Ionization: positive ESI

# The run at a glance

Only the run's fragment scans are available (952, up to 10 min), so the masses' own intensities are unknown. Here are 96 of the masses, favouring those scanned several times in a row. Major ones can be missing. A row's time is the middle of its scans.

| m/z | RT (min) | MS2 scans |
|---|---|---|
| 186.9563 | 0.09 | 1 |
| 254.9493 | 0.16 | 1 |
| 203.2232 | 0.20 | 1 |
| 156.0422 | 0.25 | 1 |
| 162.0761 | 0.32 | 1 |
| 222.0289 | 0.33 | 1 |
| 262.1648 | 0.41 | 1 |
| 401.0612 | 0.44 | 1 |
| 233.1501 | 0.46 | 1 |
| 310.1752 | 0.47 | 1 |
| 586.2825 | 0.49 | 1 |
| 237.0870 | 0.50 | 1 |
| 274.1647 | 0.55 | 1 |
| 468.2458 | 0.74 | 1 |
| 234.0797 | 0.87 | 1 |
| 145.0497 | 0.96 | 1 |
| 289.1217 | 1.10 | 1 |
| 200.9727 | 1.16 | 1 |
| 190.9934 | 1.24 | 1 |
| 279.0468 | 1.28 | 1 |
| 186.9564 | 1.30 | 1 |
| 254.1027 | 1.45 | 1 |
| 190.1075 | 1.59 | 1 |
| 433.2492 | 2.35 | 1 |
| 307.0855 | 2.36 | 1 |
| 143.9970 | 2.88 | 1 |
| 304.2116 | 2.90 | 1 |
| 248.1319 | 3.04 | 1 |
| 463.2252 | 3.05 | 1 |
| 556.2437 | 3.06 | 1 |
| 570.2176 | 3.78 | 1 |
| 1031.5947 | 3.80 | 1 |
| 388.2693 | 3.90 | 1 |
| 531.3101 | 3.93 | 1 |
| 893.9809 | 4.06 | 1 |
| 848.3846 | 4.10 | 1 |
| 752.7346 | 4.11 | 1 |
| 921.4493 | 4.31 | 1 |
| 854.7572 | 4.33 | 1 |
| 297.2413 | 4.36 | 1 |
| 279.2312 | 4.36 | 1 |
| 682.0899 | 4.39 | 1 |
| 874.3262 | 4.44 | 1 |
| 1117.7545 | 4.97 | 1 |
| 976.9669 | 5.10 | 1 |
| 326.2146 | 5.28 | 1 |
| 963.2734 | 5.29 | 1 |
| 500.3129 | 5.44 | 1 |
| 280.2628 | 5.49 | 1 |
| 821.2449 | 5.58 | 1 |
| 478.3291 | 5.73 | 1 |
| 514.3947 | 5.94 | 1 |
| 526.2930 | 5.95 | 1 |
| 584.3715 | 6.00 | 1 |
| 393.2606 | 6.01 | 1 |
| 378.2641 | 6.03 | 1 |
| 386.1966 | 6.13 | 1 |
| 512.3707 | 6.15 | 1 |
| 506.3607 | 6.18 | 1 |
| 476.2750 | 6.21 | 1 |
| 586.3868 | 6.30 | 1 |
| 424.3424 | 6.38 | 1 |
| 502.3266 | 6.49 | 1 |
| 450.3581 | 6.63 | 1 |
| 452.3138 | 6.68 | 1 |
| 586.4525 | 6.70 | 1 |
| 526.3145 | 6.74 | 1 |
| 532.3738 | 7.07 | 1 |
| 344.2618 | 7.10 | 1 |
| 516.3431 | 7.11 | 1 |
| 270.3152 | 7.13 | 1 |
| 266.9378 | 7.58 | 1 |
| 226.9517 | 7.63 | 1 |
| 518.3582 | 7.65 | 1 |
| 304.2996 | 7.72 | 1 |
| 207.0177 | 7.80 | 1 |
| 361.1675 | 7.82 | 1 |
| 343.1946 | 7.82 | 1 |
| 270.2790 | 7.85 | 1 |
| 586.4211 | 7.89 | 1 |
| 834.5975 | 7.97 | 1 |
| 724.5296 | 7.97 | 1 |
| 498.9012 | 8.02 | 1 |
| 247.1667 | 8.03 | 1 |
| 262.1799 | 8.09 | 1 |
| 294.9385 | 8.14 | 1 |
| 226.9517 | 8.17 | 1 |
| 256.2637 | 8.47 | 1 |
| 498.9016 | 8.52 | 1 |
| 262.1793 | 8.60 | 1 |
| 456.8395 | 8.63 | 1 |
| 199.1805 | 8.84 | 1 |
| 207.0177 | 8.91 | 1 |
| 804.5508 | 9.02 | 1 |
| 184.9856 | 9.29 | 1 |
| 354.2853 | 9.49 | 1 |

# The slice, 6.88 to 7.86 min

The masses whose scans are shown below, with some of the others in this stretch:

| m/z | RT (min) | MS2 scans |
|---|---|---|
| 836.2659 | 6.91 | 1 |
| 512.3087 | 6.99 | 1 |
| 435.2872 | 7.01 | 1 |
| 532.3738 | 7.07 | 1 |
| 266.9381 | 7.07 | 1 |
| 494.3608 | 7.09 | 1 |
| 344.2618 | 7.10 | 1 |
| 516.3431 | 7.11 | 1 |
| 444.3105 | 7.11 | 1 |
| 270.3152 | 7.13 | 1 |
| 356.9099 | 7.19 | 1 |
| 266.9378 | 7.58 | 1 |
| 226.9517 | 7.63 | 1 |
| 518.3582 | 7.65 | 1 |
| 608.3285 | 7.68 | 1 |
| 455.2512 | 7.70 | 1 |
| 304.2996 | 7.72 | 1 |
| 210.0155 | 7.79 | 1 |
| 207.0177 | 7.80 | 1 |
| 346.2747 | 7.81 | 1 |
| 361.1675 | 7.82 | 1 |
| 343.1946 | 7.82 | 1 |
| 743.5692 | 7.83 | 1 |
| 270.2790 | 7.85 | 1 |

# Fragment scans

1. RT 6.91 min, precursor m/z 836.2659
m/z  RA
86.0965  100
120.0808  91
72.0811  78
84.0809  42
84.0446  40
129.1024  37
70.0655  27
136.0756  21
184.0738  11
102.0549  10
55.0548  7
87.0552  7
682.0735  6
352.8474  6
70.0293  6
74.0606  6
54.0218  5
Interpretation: By mass alone: 136.0756 C8H10NO+, 129.1024 C6H13N2O+, 120.0808 C8H10N+, 102.0549 C4H8NO2+, 87.0552 C3H7N2O+, 86.0965 C5H12N+, 84.0809 C5H10N+, 84.0446 C4H6NO+, 74.0606 C3H8NO+, 72.0811 C4H10N+, 70.0655 C4H8N+, 70.0293 C3H4NO+, 55.0548 C4H7+. Often a marker: 136.0756 (tyrosine immonium), 120.0808 (phenylalanine immonium), 84.0809 (lysine or pipecolate immonium); isomers are possible. No formula scored well. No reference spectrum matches.

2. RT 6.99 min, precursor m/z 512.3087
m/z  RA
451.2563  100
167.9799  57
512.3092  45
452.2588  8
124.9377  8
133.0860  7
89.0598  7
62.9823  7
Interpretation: By mass alone: 133.0860 C6H13O3+, 89.0598 C4H9O2+. No formula scored well. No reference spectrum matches.

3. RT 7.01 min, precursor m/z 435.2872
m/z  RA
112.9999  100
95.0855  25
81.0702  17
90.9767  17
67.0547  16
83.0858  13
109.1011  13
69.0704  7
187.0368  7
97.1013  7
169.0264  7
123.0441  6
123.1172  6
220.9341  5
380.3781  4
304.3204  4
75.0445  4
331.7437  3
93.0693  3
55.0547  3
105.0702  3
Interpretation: Composition C24H44KO4+; not identified further. This ion alone may not settle the call.
Assigned peaks:
- m/z 67.0547 C5H7+
- m/z 69.0704 C5H9+
- m/z 81.0702 C6H9+
- m/z 83.0858 C6H11+
- m/z 95.0855 C7H11+
- m/z 97.1013 C7H13+
- m/z 109.1011 C8H13+
- m/z 112.9999 C3H6KO2+
- m/z 123.0441 C7H7O2+
- m/z 123.1172 C9H15+
- m/z 169.0264 C6H10KO3+
- m/z 187.0368 C6H12KO4+

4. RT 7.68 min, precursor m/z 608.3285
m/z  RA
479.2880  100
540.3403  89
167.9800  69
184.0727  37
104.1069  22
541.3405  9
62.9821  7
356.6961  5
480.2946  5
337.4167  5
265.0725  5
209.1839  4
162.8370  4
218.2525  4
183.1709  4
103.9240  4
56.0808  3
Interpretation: Mass differences fit C5H7NO3 to 479.2880. By mass alone: 104.1069 C5H14NO+. Often a marker: 104.1069 (choline); isomers are possible. No formula scored well. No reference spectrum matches.

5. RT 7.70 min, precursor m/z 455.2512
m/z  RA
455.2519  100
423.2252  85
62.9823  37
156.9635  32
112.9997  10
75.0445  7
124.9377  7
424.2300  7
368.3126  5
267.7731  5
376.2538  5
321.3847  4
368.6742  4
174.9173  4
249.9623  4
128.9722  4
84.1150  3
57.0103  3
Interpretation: Mass differences fit CH4O to 423.2252. By mass alone: 75.0445 C3H7O2+. No formula scored well. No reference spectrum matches.

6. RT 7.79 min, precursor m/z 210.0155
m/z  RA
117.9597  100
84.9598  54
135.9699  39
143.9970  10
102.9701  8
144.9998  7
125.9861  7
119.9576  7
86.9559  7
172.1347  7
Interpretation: Likely inorganic or metal-containing ion.

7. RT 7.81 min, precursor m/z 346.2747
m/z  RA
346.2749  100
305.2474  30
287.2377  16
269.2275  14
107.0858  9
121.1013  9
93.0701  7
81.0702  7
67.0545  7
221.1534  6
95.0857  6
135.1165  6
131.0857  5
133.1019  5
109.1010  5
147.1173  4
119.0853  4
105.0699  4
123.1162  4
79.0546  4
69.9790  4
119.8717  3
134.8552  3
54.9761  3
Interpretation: Composition C22H36NO2+; not identified further.
Assigned peaks:
- m/z 67.0545 C5H7+
- m/z 79.0546 C6H7+
- m/z 81.0702 C6H9+
- m/z 93.0701 C7H9+
- m/z 95.0857 C7H11+
- m/z 105.0699 C8H9+
- m/z 107.0858 C8H11+
- m/z 109.1010 C8H13+
- m/z 119.0853 C9H11+
- m/z 121.1013 C9H13+
- m/z 123.1162 C9H15+
- m/z 131.0857 C10H11+
- m/z 133.1019 C10H13+
- m/z 135.1165 C10H15+
- m/z 147.1173 C11H15+ loss of C11H21NO2
- m/z 221.1534 C14H21O2+ loss of C8H15N
- m/z 269.2275 C20H29+ loss of C2H7NO2
- m/z 287.2377 C20H31O+ loss of C2H5NO
- m/z 305.2474 C20H33O2+ loss of C2H3N
- m/z 346.2749 C22H36NO2+ precursor

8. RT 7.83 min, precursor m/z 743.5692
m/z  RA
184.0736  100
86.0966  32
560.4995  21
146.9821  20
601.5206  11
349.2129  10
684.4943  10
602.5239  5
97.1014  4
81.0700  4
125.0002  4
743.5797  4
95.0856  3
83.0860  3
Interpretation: Composition C39H81N2NaO7P+; not identified further.
Assigned peaks:
- m/z 86.0966 C5H12N+
- m/z 97.1014 C7H13+
- m/z 146.9821 C2H5NaO4P+
- m/z 560.4995 C34H67NNaO3+ loss of C5H14NO4P
- m/z 684.4943 C36H72NNaO7P+ loss of C3H9N

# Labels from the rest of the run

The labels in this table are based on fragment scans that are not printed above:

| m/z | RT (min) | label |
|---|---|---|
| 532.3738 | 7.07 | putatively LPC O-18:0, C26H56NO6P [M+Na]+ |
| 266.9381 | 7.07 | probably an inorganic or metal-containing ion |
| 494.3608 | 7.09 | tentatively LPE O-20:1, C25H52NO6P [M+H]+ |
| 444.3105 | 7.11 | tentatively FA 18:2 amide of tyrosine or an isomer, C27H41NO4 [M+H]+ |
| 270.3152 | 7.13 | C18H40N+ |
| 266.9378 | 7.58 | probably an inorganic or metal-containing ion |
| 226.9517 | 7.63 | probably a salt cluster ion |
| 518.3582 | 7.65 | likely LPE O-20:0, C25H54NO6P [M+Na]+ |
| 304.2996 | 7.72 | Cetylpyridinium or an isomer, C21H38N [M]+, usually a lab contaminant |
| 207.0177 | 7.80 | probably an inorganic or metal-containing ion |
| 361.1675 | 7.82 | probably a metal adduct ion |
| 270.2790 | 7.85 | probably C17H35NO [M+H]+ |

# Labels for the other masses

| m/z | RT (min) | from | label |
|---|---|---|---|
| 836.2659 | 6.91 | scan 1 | unknown |
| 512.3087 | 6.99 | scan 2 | unknown |
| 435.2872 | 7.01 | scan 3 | probably C24H44KO4+ |
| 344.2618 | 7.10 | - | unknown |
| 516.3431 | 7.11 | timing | probably [M+Na]+ of the molecule that gives 494.3608 (tentatively LPE O-20:1) |
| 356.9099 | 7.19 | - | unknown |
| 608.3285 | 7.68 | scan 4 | unknown |
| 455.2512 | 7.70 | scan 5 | unknown |
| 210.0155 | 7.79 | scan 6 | probably an inorganic or metal-containing ion |
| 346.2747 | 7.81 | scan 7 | C22H36NO2+ |
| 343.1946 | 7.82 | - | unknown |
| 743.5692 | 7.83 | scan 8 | C39H81N2NaO7P+ |

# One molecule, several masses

- At 7.09 min, 2 masses probably come from one molecule, tentatively LPE O-20:1 (C25H52NO6P): 494.3608 [M+H]+ and 516.3431 [M+Na]+.